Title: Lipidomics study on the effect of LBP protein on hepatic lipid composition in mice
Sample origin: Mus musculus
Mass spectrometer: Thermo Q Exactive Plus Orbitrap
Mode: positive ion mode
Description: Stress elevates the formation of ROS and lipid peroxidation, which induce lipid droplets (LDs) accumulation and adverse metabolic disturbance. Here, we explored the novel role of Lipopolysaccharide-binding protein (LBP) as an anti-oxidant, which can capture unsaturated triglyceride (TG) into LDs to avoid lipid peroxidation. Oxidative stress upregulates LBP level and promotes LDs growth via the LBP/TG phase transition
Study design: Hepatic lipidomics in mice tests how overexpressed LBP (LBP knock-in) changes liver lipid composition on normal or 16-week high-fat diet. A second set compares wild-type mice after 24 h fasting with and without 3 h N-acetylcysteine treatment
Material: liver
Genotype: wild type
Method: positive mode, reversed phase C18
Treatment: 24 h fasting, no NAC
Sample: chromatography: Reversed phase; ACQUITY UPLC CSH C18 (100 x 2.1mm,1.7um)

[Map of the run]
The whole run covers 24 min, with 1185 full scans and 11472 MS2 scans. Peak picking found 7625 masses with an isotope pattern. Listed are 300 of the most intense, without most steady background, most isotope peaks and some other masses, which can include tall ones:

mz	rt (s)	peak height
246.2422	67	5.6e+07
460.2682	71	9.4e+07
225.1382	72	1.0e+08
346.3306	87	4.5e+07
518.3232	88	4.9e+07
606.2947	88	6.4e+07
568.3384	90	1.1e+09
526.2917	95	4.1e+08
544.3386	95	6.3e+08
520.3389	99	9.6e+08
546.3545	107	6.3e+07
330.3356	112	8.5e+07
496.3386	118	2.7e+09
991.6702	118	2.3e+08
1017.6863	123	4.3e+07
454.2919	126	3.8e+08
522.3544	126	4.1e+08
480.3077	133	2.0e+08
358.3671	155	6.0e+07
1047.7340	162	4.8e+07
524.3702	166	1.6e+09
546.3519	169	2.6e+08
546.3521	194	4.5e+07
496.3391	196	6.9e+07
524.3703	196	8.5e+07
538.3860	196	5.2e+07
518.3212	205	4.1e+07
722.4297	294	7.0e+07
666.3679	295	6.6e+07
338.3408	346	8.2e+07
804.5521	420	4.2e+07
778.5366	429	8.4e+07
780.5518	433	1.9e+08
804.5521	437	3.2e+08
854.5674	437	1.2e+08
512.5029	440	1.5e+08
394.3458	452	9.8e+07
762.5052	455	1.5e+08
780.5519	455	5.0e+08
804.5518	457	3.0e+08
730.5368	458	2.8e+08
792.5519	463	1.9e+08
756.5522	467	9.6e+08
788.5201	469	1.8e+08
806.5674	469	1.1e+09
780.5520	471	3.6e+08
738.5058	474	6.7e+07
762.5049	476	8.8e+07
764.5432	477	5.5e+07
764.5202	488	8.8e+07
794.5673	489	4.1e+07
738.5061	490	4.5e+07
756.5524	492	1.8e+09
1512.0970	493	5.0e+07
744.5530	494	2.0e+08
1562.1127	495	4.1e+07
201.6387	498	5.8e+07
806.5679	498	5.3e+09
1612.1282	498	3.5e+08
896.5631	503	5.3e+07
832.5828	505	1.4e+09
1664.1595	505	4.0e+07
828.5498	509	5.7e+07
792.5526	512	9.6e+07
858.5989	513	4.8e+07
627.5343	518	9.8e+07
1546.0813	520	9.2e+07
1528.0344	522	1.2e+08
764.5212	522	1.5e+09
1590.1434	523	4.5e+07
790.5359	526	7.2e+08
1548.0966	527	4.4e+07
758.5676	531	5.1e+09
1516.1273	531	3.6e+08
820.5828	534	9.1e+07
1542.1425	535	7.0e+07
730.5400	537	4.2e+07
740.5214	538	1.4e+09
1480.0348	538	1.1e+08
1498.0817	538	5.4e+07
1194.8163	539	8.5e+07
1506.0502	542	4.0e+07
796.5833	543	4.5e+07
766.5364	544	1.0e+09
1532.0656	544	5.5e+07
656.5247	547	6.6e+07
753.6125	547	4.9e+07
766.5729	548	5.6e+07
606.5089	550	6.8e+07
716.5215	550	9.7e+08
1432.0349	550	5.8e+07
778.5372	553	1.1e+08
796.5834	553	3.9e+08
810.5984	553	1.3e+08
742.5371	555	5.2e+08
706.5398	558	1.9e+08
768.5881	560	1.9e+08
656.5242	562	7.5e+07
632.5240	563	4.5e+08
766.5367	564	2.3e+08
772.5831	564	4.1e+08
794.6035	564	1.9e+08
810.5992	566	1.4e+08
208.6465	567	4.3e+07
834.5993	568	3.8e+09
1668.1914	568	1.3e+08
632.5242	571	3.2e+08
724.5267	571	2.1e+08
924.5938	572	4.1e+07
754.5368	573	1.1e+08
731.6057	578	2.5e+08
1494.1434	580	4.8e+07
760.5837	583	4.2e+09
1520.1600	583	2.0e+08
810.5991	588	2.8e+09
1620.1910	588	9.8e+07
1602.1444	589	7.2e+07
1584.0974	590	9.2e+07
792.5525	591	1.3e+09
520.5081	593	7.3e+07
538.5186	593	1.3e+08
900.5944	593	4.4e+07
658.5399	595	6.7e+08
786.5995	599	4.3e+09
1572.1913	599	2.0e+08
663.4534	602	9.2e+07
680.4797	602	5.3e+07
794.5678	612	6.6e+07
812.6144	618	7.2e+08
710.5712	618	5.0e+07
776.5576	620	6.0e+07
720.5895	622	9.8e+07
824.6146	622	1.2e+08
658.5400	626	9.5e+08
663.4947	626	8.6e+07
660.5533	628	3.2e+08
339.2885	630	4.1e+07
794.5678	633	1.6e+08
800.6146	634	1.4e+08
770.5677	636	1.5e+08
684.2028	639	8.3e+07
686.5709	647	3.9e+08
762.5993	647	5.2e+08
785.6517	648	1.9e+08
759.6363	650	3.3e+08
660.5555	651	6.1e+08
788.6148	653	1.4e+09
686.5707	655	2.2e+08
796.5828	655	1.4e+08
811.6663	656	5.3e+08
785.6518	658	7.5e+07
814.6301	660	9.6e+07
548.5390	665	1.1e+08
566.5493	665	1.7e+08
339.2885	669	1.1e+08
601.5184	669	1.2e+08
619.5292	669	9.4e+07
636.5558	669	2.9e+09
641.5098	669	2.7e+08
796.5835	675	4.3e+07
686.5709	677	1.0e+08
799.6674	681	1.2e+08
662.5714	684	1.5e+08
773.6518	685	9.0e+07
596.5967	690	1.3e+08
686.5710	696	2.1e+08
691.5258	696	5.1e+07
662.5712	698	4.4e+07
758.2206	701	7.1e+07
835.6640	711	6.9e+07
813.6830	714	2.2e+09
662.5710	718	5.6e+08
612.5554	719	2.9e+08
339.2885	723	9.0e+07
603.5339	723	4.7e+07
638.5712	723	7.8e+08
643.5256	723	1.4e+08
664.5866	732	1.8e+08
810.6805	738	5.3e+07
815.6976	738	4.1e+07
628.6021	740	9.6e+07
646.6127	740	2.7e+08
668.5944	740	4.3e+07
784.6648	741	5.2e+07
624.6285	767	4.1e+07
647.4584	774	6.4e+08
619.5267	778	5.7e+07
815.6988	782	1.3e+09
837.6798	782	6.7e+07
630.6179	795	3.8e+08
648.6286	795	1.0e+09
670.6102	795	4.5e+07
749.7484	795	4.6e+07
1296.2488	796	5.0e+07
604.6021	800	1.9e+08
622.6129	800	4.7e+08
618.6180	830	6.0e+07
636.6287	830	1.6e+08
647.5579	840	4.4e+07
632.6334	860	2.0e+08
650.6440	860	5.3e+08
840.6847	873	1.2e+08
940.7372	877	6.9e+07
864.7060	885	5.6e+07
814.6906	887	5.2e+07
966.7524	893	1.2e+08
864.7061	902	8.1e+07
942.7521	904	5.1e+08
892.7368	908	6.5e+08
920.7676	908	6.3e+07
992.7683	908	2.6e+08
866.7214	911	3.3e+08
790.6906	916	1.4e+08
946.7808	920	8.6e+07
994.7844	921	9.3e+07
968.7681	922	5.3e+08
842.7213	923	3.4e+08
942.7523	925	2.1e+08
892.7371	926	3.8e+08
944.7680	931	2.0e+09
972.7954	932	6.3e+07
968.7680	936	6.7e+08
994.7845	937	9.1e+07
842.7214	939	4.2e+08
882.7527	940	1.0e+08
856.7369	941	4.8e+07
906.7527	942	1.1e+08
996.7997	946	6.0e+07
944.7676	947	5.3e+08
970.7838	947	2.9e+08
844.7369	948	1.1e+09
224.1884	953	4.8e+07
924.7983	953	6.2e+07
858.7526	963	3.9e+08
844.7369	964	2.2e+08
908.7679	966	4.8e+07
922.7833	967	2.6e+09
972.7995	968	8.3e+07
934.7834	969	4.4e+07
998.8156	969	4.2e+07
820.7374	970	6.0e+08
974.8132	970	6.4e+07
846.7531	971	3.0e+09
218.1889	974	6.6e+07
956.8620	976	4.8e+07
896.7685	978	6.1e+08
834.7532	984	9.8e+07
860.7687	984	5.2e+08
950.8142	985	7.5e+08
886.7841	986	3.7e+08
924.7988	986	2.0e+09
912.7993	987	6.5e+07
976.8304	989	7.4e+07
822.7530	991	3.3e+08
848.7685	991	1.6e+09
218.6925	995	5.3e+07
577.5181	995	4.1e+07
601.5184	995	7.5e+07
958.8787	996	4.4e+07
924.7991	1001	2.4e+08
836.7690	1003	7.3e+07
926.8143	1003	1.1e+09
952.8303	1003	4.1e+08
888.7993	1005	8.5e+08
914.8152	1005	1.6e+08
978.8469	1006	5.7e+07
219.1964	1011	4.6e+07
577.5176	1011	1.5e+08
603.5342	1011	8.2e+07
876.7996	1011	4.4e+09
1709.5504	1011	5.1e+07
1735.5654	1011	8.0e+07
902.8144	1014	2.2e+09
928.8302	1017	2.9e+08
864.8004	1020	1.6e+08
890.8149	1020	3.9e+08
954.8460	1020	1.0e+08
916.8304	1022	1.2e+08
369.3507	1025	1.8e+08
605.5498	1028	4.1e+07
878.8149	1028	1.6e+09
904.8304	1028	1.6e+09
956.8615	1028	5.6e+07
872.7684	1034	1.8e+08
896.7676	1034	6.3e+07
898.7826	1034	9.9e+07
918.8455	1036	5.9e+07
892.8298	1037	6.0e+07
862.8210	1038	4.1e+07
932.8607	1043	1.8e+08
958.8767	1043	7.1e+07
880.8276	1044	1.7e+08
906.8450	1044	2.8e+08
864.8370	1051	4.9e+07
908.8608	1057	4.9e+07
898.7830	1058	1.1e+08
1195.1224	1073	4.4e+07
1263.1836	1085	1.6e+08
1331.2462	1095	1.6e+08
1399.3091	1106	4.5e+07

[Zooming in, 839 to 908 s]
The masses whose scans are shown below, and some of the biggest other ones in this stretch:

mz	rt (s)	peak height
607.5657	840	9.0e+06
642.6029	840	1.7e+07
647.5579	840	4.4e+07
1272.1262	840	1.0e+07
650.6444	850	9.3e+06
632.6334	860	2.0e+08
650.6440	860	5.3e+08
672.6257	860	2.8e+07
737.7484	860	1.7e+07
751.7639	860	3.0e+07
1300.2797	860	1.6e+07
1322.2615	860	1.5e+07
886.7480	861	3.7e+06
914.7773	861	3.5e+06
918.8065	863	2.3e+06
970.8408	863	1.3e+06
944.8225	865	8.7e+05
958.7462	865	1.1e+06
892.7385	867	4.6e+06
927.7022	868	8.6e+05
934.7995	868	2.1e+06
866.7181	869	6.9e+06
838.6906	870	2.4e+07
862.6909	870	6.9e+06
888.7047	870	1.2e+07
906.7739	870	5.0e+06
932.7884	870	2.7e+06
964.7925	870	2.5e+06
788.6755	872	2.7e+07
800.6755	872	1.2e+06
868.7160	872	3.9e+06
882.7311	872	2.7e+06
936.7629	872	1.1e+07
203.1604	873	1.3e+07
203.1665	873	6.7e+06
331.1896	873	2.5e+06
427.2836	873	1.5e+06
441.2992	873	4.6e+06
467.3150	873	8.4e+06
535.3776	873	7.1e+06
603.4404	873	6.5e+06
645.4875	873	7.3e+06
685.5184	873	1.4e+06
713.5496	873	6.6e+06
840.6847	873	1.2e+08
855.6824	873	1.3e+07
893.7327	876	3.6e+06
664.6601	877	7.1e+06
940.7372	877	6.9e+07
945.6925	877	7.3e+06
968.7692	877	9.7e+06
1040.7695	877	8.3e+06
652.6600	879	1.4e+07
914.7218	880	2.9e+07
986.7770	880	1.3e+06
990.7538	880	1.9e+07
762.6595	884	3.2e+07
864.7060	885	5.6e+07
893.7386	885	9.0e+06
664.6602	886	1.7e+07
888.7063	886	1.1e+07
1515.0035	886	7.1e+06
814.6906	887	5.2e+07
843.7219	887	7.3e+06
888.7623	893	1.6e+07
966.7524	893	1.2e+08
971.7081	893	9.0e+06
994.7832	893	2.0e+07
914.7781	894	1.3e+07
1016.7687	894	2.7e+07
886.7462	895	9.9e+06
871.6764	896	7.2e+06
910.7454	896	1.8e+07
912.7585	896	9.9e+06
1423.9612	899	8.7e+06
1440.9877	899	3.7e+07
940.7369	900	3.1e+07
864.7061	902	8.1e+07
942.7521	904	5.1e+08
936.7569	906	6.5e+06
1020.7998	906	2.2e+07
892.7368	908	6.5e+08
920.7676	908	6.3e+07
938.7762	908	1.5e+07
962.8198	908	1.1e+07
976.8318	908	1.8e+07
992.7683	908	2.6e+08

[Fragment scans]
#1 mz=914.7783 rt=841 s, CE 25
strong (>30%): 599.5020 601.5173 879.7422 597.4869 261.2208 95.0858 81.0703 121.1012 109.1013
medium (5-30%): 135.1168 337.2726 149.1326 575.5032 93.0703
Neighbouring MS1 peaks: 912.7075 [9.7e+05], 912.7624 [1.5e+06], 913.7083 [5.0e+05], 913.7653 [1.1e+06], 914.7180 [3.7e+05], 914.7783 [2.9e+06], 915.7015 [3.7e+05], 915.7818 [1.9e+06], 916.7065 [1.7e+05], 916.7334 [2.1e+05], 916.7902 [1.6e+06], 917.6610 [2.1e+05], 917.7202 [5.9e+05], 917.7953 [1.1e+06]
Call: Composition C57H104NO7+; not identified further.
Peak formulas, by exact mass:
m/z 879.7422 C57H99O6+ loss of H2O + NH3
m/z 599.5020 C39H67O4+
m/z 597.4869 C39H65O4+
m/z 575.5032 C37H67O4+
m/z 261.2208 C18H29O+
m/z 149.1326 C11H17+
m/z 135.1168 C10H15+
m/z 121.1012 C9H13+
m/z 109.1013 C8H13+
m/z 95.0858 C7H11+
m/z 93.0703 C7H9+
m/z 81.0703 C6H9+

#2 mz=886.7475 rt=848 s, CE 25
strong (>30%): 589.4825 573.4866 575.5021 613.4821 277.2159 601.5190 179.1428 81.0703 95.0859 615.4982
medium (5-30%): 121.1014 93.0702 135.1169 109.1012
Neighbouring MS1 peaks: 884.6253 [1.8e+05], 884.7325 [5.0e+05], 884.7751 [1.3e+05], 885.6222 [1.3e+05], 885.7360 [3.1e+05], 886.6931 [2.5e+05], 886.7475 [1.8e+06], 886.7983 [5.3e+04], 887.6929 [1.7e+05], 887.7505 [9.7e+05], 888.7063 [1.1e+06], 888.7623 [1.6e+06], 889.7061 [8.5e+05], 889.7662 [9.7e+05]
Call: Ion formula probably C55H100NO7+.
Peak formulas, by exact mass:
m/z 615.4982 C39H67O5+
m/z 613.4821 C39H65O5+
m/z 601.5190 C39H69O4+
m/z 589.4825 C37H65O5+
m/z 575.5021 C37H67O4+
m/z 573.4866 C37H65O4+
m/z 277.2159 C18H29O2+
m/z 179.1428 C12H19O+
m/z 135.1169 C10H15+
m/z 121.1014 C9H13+
m/z 109.1012 C8H13+
m/z 95.0859 C7H11+
m/z 93.0702 C7H9+
m/z 81.0703 C6H9+

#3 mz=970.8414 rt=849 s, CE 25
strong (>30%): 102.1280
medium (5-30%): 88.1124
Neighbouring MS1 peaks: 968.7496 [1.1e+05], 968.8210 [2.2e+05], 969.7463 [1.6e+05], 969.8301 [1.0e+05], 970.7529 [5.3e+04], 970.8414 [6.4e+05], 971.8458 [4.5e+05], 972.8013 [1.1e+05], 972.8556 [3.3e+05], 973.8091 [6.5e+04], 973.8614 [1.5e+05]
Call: Fragments with one fitting formula: 102.1280 C6H16N+, 88.1124 C5H14N+.

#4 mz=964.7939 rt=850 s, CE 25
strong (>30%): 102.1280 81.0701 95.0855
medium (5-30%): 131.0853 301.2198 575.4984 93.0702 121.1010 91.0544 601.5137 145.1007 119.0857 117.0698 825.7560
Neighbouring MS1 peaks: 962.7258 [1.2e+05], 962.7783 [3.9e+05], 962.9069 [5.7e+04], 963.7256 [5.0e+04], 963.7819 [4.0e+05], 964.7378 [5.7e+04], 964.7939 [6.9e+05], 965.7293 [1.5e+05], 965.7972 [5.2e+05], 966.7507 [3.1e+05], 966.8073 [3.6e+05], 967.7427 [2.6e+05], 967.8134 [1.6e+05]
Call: Fragments with one fitting formula: 131.0853 C10H11+, 121.1010 C9H13+, 119.0857 C9H11+, 117.0698 C9H9+, 102.1280 C6H16N+, 95.0855 C7H11+, 93.0702 C7H9+, 91.0544 C7H7+, 81.0701 C6H9+. Commonly read as 91.0544 (benzyl or tropylium), though other structures fit.

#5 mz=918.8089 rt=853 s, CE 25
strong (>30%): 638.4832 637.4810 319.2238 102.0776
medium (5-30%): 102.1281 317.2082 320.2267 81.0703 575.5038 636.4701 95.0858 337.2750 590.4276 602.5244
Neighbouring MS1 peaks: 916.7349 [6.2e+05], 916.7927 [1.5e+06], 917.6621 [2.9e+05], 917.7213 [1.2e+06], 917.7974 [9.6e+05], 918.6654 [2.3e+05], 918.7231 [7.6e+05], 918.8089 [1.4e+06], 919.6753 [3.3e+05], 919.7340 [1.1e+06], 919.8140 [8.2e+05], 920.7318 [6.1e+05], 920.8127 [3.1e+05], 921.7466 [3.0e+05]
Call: Ion formula probably C57H108NO7+. The call may need more than this one scan.

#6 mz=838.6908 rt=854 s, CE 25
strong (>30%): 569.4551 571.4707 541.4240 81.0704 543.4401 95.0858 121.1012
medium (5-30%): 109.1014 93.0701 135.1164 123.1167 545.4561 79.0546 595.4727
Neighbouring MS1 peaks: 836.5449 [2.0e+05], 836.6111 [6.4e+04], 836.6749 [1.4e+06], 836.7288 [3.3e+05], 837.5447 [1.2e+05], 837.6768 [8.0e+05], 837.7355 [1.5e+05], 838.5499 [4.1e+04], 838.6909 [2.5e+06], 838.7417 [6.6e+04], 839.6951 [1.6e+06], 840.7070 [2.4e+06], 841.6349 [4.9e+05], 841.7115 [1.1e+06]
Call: triacylglycerol; TG 50:7; C53H88O6; [M+NH4]+. Sum composition; the individual chains are not resolved.
Peak formulas, by exact mass:
m/z 595.4727 C39H63O4+
m/z 571.4707 C37H63O4+
m/z 569.4551 C37H61O4+
m/z 545.4561 C35H61O4+
m/z 543.4401 C35H59O4+
m/z 541.4240 C35H57O4+
m/z 135.1164 C10H15+
m/z 123.1167 C9H15+
m/z 121.1012 C9H13+
m/z 109.1014 C8H13+
m/z 95.0858 C7H11+
m/z 93.0701 C7H9+
m/z 81.0704 C6H9+
m/z 79.0546 C6H7+

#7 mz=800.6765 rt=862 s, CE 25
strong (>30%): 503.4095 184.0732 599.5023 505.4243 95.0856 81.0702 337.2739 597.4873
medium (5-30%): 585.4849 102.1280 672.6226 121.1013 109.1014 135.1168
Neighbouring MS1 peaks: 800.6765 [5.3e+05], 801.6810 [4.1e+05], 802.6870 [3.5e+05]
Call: Precursor ion composition C50H90NO6+; no structure assigned.
Peak formulas, by exact mass:
m/z 672.6226 C48H80O+•
m/z 599.5023 C39H67O4+
m/z 597.4873 C39H65O4+
m/z 505.4243 C32H57O4+
m/z 503.4095 C32H55O4+
m/z 337.2739 C21H37O3+
m/z 135.1168 C10H15+
m/z 121.1013 C9H13+
m/z 109.1014 C8H13+
m/z 102.1280 C6H16N+
m/z 95.0856 C7H11+
m/z 81.0702 C6H9+

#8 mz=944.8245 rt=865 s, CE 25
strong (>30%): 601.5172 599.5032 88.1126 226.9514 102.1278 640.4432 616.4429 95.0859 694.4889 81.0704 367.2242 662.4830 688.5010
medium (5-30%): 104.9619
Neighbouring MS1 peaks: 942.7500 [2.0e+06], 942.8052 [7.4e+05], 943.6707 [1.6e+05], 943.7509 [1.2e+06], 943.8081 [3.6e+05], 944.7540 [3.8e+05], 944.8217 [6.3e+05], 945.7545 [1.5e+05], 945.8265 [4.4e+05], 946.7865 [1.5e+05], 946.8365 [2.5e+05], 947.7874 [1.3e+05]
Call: Fragments with one fitting formula: 102.1278 C6H16N+, 95.0859 C7H11+, 88.1126 C5H14N+, 81.0704 C6H9+.

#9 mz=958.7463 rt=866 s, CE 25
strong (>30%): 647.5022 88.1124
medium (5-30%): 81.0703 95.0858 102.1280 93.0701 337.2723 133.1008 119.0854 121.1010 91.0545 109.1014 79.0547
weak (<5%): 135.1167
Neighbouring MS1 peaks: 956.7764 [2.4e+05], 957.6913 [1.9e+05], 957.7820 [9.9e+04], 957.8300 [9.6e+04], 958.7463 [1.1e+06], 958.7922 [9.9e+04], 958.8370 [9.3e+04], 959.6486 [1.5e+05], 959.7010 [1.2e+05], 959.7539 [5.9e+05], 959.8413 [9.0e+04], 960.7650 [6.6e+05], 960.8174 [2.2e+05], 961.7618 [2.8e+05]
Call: Fragments with one fitting formula: 133.1008 C10H13+, 121.1010 C9H13+, 119.0854 C9H11+, 109.1014 C8H13+, 102.1280 C6H16N+, 95.0858 C7H11+, 93.0701 C7H9+, 91.0545 C7H7+, 88.1124 C5H14N+, 81.0703 C6H9+, 79.0547 C6H7+.

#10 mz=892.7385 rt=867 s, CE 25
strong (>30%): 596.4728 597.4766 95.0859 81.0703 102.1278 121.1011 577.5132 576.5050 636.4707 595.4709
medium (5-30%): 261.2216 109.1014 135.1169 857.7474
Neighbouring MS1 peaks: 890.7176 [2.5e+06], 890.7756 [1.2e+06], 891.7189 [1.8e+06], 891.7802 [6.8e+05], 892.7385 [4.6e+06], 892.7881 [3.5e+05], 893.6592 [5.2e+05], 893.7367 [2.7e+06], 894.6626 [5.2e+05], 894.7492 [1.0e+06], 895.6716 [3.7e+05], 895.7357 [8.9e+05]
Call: Ion formula probably C57H98NO6+.
Peak formulas, by exact mass:
m/z 597.4766 C38H63NO4+•
m/z 595.4709 C39H63O4+
m/z 261.2216 C18H29O+
m/z 135.1169 C10H15+
m/z 121.1011 C9H13+
m/z 109.1014 C8H13+
m/z 95.0859 C7H11+
m/z 81.0703 C6H9+

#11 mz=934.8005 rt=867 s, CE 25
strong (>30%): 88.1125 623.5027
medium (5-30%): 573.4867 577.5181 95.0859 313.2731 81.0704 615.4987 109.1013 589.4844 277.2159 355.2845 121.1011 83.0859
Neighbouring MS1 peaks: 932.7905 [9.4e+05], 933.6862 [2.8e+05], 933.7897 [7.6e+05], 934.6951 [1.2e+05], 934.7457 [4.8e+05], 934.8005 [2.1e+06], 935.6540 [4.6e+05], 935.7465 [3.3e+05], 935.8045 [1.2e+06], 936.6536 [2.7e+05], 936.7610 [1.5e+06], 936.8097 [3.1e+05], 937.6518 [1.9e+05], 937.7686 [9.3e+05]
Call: Fragments with one fitting formula: 121.1011 C9H13+, 109.1013 C8H13+, 95.0859 C7H11+, 88.1125 C5H14N+, 83.0859 C6H11+, 81.0704 C6H9+.

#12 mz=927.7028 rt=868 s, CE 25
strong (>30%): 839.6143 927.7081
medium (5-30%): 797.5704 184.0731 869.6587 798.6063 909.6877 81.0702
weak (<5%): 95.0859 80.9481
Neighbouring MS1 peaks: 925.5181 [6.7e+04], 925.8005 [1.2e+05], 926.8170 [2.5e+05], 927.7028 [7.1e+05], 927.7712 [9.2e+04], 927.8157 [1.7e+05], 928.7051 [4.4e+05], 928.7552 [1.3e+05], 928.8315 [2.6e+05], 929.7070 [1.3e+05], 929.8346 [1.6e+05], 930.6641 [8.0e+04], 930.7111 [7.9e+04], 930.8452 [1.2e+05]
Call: Ion formula probably C55H100KO8+.
Peak formulas, by exact mass:
m/z 927.7081 C55H100KO8+ precursor
m/z 839.6143 C50H88KO7+ loss of C5H12O
m/z 797.5704 C47H82KO7+ loss of C8H18O
m/z 95.0859 C7H11+
m/z 81.0702 C6H9+

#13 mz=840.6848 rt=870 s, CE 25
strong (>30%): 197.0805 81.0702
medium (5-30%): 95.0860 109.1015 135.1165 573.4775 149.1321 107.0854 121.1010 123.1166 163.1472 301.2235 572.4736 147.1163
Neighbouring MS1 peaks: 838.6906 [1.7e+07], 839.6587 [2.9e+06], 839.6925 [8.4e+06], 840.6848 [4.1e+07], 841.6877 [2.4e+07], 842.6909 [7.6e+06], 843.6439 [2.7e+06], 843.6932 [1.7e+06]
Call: Fragments with one fitting formula: 149.1321 C11H17+, 135.1165 C10H15+, 123.1166 C9H15+, 121.1010 C9H13+, 109.1015 C8H13+, 107.0854 C8H11+, 95.0860 C7H11+, 81.0702 C6H9+.

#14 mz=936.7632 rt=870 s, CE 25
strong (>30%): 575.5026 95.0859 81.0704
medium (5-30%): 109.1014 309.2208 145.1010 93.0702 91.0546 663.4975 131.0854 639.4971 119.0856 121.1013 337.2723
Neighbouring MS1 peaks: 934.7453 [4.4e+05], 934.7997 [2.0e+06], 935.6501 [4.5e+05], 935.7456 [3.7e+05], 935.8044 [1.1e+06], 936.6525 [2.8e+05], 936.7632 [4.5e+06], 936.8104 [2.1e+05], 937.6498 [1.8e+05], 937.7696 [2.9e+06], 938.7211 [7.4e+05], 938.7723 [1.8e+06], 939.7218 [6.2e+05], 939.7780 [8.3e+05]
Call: Ion formula probably C59H102NO7+.
Peak formulas, by exact mass:
m/z 663.4975 C43H67O5+
m/z 639.4971 C41H67O5+
m/z 575.5026 C37H67O4+
m/z 309.2208 C22H29O+
m/z 145.1010 C11H13+
m/z 131.0854 C10H11+
m/z 121.1013 C9H13+
m/z 119.0856 C9H11+
m/z 109.1014 C8H13+
m/z 95.0859 C7H11+
m/z 93.0702 C7H9+
m/z 91.0546 C7H7+
m/z 81.0704 C6H9+

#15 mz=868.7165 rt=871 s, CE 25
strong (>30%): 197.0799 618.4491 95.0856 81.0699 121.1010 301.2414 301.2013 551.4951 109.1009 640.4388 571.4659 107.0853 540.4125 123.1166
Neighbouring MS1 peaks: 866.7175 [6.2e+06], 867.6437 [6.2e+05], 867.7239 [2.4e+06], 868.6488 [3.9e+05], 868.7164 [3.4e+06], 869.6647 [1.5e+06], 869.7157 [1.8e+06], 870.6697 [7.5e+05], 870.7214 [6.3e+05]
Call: Fragments with one fitting formula: 123.1166 C9H15+, 121.1010 C9H13+, 109.1009 C8H13+, 107.0853 C8H11+, 95.0856 C7H11+, 81.0699 C6H9+.

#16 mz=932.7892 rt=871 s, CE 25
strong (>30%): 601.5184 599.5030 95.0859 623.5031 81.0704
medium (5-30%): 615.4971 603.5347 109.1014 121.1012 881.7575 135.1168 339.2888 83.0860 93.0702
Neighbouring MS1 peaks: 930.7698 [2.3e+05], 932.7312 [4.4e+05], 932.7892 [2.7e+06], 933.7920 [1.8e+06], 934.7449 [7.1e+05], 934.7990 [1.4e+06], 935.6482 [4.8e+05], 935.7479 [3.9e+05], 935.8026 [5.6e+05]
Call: Likely formula C57H102O8 ([M+NH4]+, ion C57H106NO8+).
Peak formulas, by exact mass:
m/z 615.4971 C39H67O5+
m/z 603.5347 C39H71O4+
m/z 601.5184 C39H69O4+
m/z 599.5030 C39H67O4+
m/z 339.2888 C21H39O3+
m/z 135.1168 C10H15+
m/z 121.1012 C9H13+
m/z 109.1014 C8H13+
m/z 95.0859 C7H11+
m/z 93.0702 C7H9+
m/z 83.0860 C6H11+
m/z 81.0704 C6H9+

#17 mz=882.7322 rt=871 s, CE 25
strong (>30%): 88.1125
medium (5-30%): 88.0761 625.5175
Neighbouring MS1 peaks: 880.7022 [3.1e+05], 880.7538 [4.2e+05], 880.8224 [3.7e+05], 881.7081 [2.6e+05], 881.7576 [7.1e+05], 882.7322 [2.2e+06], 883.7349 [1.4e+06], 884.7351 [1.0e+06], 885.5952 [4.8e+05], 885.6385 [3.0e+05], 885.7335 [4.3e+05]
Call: Fragments with one fitting formula: 88.1125 C5H14N+, 88.0761 C4H10NO+.

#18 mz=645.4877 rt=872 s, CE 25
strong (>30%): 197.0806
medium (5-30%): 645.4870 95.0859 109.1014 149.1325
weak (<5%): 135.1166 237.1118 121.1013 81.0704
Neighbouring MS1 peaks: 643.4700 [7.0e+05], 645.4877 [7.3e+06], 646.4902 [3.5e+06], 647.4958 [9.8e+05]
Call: Tentative formulas, best first: C43H65O4+ 0.70. Top candidate: [M+H]+ of C43H64O4. Assuming C43H65O4+: peaks explained: 237.1118 C13H17O4+, 197.0806 C10H13O4+, 149.1325 C11H17+, 135.1166 C10H15+, 121.1013 C9H13+, 109.1014 C8H13+, 95.0859 C7H11+, 81.0704 C6H9+.

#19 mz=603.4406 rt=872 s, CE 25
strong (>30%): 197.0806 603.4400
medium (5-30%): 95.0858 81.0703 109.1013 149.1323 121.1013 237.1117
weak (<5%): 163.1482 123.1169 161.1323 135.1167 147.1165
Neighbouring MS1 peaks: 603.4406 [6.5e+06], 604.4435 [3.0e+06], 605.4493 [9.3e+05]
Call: Ion formula probably C40H59O4+.
Peak formulas, by exact mass:
m/z 603.4400 C40H59O4+ precursor
m/z 237.1117 C13H17O4+
m/z 197.0806 C10H13O4+
m/z 163.1482 C12H19+
m/z 161.1323 C12H17+
m/z 149.1323 C11H17+
m/z 147.1165 C11H15+
m/z 135.1167 C10H15+
m/z 123.1169 C9H15+
m/z 121.1013 C9H13+
m/z 109.1013 C8H13+
m/z 95.0858 C7H11+
m/z 81.0703 C6H9+

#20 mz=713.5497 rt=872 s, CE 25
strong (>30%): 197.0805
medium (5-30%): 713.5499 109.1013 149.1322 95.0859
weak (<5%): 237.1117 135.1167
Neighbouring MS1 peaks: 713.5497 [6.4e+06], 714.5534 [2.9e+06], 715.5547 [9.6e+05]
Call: Ion formula probably C48H73O4+.
Peak formulas, by exact mass:
m/z 713.5499 C48H73O4+ precursor
m/z 237.1117 C13H17O4+
m/z 197.0805 C10H13O4+
m/z 149.1322 C11H17+
m/z 135.1167 C10H15+
m/z 109.1013 C8H13+
m/z 95.0859 C7H11+

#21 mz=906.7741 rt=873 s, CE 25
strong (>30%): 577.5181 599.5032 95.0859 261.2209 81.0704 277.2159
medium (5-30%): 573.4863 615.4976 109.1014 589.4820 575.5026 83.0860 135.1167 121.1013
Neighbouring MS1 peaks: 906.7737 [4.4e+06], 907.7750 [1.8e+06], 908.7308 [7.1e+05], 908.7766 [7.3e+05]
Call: Ion formula probably C55H104NO8+.
Peak formulas, by exact mass:
m/z 589.4820 C37H65O5+
m/z 577.5181 C37H69O4+
m/z 575.5026 C37H67O4+
m/z 573.4863 C37H65O4+
m/z 277.2159 C18H29O2+
m/z 261.2209 C18H29O+
m/z 135.1167 C10H15+
m/z 121.1013 C9H13+
m/z 109.1014 C8H13+
m/z 95.0859 C7H11+
m/z 83.0860 C6H11+
m/z 81.0704 C6H9+

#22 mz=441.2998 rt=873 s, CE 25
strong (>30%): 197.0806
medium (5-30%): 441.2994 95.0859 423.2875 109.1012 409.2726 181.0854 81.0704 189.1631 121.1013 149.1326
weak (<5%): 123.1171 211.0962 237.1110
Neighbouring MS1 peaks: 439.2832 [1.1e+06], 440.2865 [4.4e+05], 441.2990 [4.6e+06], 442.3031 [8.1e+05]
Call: Ion formula probably C28H41O4+.
Peak formulas, by exact mass:
m/z 441.2994 C28H41O4+ precursor
m/z 409.2726 C27H37O3+ loss of CH4O
m/z 211.0962 C11H15O4+
m/z 197.0806 C10H13O4+
m/z 181.0854 C10H13O3+
m/z 149.1326 C11H17+
m/z 123.1171 C9H15+
m/z 121.1013 C9H13+
m/z 109.1012 C8H13+
m/z 95.0859 C7H11+
m/z 81.0704 C6H9+

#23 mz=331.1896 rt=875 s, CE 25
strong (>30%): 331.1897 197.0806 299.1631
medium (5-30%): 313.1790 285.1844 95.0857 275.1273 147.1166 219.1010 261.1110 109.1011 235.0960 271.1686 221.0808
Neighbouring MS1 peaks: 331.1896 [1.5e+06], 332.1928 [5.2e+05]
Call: Composition C20H27O4+; not identified further.
Peak formulas, by exact mass:
m/z 331.1897 C20H27O4+ precursor
m/z 285.1844 C19H25O2+ loss of CH2O2
m/z 275.1273 C16H19O4+ loss of C4H8
m/z 271.1686 C18H23O2+ loss of C2H4O2
m/z 235.0960 C13H15O4+ loss of C7H12
m/z 221.0808 C12H13O4+ loss of C8H14
m/z 197.0806 C10H13O4+ loss of C10H14
m/z 147.1166 C11H15+ loss of C9H12O4
m/z 109.1011 C8H13+
m/z 95.0857 C7H11+

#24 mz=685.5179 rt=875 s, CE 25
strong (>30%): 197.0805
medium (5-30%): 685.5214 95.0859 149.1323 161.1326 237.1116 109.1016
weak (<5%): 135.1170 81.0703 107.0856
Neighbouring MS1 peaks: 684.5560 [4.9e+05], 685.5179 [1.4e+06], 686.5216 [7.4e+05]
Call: Tentative formulas, best first: C46H69O4+ 0.70. Top candidate: [M+H]+ of C46H68O4. Assuming C46H69O4+: assigned product ions: 237.1116 C13H17O4+, 197.0805 C10H13O4+, 161.1326 C12H17+, 149.1323 C11H17+, 135.1170 C10H15+, 109.1016 C8H13+, 107.0856 C8H11+, 95.0859 C7H11+, 81.0703 C6H9+.

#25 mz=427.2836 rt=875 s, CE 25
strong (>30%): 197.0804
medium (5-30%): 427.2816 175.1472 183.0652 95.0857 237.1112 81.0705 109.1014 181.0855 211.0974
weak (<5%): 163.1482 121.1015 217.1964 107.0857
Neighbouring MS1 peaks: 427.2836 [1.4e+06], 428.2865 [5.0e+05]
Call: Ion formula probably C27H39O4+.
Peak formulas, by exact mass:
m/z 427.2816 C27H39O4+ precursor
m/z 217.1964 C16H25+
m/z 211.0974 C11H15O4+
m/z 197.0804 C10H13O4+
m/z 183.0652 C9H11O4+
m/z 181.0855 C10H13O3+
m/z 163.1482 C12H19+
m/z 121.1015 C9H13+
m/z 109.1014 C8H13+
m/z 107.0857 C8H11+
m/z 95.0857 C7H11+
m/z 81.0705 C6H9+

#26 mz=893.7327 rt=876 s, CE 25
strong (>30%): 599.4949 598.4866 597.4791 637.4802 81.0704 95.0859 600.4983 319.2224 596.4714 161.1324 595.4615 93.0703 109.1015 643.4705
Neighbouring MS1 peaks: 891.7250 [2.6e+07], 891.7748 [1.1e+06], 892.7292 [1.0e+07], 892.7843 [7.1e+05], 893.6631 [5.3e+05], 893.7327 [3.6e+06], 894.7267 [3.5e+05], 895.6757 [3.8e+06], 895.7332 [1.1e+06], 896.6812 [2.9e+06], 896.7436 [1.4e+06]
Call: Fragments with one fitting formula: 161.1324 C12H17+, 109.1015 C8H13+, 95.0859 C7H11+, 93.0703 C7H9+, 81.0704 C6H9+.

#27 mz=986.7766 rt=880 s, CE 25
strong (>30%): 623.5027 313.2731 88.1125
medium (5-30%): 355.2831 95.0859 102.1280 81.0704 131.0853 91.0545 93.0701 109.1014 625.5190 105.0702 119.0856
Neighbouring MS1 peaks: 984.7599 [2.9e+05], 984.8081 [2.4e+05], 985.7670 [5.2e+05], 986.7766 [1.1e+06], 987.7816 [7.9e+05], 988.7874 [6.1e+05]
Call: Ion formula probably C63H104NO7+. Another ion of the same compound would help confirm this.
Peak formulas, by exact mass:
m/z 625.5190 C41H69O4+
m/z 623.5027 C41H67O4+
m/z 313.2731 C19H37O3+
m/z 131.0853 C10H11+
m/z 119.0856 C9H11+
m/z 109.1014 C8H13+
m/z 105.0702 C8H9+
m/z 102.1280 C6H16N+
m/z 95.0859 C7H11+
m/z 93.0701 C7H9+
m/z 91.0545 C7H7+
m/z 88.1125 C5H14N+
m/z 81.0704 C6H9+

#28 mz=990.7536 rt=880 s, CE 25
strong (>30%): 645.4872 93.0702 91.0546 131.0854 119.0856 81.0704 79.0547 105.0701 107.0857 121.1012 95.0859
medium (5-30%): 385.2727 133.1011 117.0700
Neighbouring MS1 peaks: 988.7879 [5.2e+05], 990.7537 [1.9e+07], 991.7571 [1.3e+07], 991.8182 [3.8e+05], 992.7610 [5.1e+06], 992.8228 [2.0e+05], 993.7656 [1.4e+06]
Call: Composition C63H101NNaO6+; not identified further. Another ion of the same compound would help confirm this.
Peak formulas, by exact mass:
m/z 133.1011 C10H13+
m/z 131.0854 C10H11+
m/z 121.1012 C9H13+
m/z 119.0856 C9H11+
m/z 117.0700 C9H9+
m/z 107.0857 C8H11+
m/z 105.0701 C8H9+
m/z 95.0859 C7H11+
m/z 93.0702 C7H9+
m/z 91.0546 C7H7+
m/z 81.0704 C6H9+
m/z 79.0547 C6H7+

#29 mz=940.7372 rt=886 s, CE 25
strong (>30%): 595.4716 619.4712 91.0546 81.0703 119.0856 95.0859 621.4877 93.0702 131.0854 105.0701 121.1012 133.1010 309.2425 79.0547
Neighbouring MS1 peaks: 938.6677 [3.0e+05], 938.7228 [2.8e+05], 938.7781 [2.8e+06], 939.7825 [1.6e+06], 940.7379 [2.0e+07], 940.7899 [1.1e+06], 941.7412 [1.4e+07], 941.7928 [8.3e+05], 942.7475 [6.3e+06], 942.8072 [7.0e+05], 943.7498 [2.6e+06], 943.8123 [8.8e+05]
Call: Composition C61H98NO6+; not identified further.
Peak formulas, by exact mass:
m/z 621.4877 C41H65O4+
m/z 619.4712 C41H63O4+
m/z 595.4716 C39H63O4+
m/z 309.2425 C19H33O3+
m/z 133.1010 C10H13+
m/z 131.0854 C10H11+
m/z 121.1012 C9H13+
m/z 119.0856 C9H11+
m/z 105.0701 C8H9+
m/z 95.0859 C7H11+
m/z 93.0702 C7H9+
m/z 91.0546 C7H7+
m/z 81.0703 C6H9+
m/z 79.0547 C6H7+

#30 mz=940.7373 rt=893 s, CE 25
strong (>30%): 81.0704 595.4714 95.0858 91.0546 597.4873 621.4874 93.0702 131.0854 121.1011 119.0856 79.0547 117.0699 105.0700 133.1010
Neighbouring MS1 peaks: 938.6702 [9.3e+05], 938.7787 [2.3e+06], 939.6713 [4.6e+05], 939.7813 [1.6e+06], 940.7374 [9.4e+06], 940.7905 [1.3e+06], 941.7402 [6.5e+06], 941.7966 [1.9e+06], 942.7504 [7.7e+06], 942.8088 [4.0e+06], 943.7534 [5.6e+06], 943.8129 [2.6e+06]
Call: Composition C61H98NO6+; not identified further.
Peak formulas, by exact mass:
m/z 621.4874 C41H65O4+
m/z 597.4873 C39H65O4+
m/z 595.4714 C39H63O4+
m/z 133.1010 C10H13+
m/z 131.0854 C10H11+
m/z 121.1011 C9H13+
m/z 119.0856 C9H11+
m/z 117.0699 C9H9+
m/z 105.0700 C8H9+
m/z 95.0858 C7H11+
m/z 93.0702 C7H9+
m/z 91.0546 C7H7+
m/z 81.0704 C6H9+
m/z 79.0547 C6H7+

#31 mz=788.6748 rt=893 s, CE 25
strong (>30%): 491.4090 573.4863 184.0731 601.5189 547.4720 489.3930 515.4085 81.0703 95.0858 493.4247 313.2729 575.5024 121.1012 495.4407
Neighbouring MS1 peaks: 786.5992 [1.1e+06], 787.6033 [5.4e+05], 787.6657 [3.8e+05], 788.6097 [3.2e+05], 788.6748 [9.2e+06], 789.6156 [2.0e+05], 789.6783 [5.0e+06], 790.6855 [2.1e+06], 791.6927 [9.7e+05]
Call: [M+NH4]+ of TG 46:4, C49H86O6 (rule-based lipid annotation).
Peak formulas, by exact mass:
m/z 601.5189 C39H69O4+ loss of C10H21NO2
m/z 575.5024 C37H67O4+
m/z 573.4863 C37H65O4+
m/z 547.4720 C35H63O4+
m/z 515.4085 C33H55O4+
m/z 495.4407 C31H59O4+
m/z 493.4247 C31H57O4+
m/z 491.4090 C31H55O4+
m/z 489.3930 C31H53O4+
m/z 121.1012 C9H13+
m/z 95.0858 C7H11+
m/z 81.0703 C6H9+

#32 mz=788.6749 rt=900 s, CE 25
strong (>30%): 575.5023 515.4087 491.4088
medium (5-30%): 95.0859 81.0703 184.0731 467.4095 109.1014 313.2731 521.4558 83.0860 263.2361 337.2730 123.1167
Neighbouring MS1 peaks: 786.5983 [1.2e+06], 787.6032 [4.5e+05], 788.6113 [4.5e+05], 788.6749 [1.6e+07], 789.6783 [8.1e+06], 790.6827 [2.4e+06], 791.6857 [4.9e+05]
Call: triacylglycerol; TG 46:4; C49H86O6; [M+NH4]+. Only the total of carbons and double bonds is known.
Peak formulas, by exact mass:
m/z 575.5023 C37H67O4+
m/z 521.4558 C33H61O4+
m/z 515.4087 C33H55O4+
m/z 491.4088 C31H55O4+
m/z 467.4095 C29H55O4+
m/z 337.2730 C21H37O3+
m/z 313.2731 C19H37O3+
m/z 123.1167 C9H15+
m/z 109.1014 C8H13+
m/z 95.0859 C7H11+
m/z 83.0860 C6H11+
m/z 81.0703 C6H9+

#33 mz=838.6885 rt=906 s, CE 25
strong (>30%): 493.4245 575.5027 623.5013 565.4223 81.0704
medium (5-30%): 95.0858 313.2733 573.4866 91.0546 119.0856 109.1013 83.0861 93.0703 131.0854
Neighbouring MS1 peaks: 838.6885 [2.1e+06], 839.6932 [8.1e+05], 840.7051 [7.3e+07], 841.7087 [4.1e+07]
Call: [M+NH4]+ of TG 50:7, C53H88O6 (rule-based lipid annotation).
Peak formulas, by exact mass:
m/z 575.5027 C37H67O4+
m/z 573.4866 C37H65O4+
m/z 493.4245 C31H57O4+
m/z 313.2733 C19H37O3+
m/z 131.0854 C10H11+
m/z 119.0856 C9H11+
m/z 109.1013 C8H13+
m/z 95.0858 C7H11+
m/z 93.0703 C7H9+
m/z 91.0546 C7H7+
m/z 83.0861 C6H11+
m/z 81.0704 C6H9+

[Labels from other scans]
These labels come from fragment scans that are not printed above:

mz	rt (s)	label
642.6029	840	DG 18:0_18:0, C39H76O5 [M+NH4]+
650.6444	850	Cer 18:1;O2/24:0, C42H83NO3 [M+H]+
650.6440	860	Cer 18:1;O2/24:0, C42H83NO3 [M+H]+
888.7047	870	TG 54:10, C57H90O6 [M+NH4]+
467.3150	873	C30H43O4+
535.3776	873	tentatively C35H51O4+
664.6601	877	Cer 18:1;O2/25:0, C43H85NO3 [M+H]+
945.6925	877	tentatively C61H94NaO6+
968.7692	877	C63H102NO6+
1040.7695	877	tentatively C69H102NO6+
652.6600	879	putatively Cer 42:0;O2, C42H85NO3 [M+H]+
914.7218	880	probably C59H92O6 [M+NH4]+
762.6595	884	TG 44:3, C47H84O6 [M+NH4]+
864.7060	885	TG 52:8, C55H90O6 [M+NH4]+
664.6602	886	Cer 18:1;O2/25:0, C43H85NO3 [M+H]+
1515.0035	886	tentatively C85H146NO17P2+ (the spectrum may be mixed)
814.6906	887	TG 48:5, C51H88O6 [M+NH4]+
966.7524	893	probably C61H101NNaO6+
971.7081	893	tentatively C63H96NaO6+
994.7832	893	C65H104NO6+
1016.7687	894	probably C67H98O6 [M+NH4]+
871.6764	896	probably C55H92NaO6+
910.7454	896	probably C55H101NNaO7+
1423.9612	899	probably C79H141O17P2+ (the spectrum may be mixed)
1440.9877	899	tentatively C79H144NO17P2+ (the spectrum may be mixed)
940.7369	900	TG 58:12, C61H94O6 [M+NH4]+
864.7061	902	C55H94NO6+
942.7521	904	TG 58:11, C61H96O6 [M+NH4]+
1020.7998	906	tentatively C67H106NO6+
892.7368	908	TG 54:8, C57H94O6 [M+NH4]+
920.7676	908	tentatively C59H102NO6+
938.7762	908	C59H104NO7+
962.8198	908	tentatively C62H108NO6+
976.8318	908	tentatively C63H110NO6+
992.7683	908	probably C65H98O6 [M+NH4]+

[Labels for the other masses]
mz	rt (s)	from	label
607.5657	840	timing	probably [M+H-H2O]+ of the molecule that gives 642.6029 (DG 18:0_18:0)
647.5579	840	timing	probably [M+Na]+ of the molecule that gives 642.6029 (DG 18:0_18:0)
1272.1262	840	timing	probably [2M+Na]+ of the molecule that gives 642.6029 (DG 18:0_18:0)
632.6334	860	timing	probably [M+H-H2O]+ of the molecule that gives 650.6440 (Cer 18:1;O2/24:0)
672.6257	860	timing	probably [M+Na]+ of the molecule that gives 650.6440 (Cer 18:1;O2/24:0)
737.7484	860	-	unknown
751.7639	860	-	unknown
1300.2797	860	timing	probably [2M+H]+ of the molecule that gives 650.6440 (Cer 18:1;O2/24:0)
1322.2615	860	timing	probably [2M+Na]+ of the molecule that gives 650.6440 (Cer 18:1;O2/24:0)
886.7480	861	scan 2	tentatively C55H100NO7+
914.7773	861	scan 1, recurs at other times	C57H104NO7+ (perhaps background, or a peak's tail)
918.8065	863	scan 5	tentatively C57H108NO7+
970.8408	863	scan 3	unknown
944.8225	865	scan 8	unknown
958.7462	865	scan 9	unknown
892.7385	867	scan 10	tentatively C57H98NO6+
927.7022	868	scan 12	tentatively C55H100KO8+
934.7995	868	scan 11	unknown
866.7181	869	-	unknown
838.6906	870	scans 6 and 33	TG 50:7, C53H88O6 [M+NH4]+
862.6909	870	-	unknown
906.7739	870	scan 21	tentatively C55H104NO8+
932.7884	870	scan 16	probably C57H102O8 [M+NH4]+
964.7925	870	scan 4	unknown
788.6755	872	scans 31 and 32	TG 46:4, C49H86O6 [M+NH4]+
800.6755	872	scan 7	C50H90NO6+
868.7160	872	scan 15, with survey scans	probably an isotope peak of 866.7181
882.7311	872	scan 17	unknown
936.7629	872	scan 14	tentatively C59H102NO7+
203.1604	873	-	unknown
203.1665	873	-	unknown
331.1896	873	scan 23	C20H27O4+
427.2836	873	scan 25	tentatively C27H39O4+
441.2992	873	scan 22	tentatively C28H41O4+
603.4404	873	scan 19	tentatively C40H59O4+
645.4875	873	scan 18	unknown
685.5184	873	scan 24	unknown
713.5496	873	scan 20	tentatively C48H73O4+
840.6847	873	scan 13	unknown
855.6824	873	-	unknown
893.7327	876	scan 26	unknown
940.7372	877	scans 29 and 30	C61H98NO6+
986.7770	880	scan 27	tentatively C63H104NO7+
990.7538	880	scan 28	probably C63H101NNaO6+
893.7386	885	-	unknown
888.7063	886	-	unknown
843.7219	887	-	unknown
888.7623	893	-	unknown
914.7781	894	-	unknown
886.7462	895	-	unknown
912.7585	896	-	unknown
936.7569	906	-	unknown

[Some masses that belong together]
- At 840 s, 4 masses probably come from one molecule, DG 18:0_18:0 (C39H76O5): 642.6029 [M+NH4]+, 647.5579 [M+Na]+, 607.5657 [M+H-H2O]+ and 1272.1262 [2M+Na]+.
- At 860 s, 5 masses probably come from one molecule, Cer 18:1;O2/24:0 (C42H83NO3): 650.6440 [M+H]+, 672.6257 [M+Na]+, 632.6334 [M+H-H2O]+, 1300.2797 [2M+H]+ and 1322.2615 [2M+Na]+.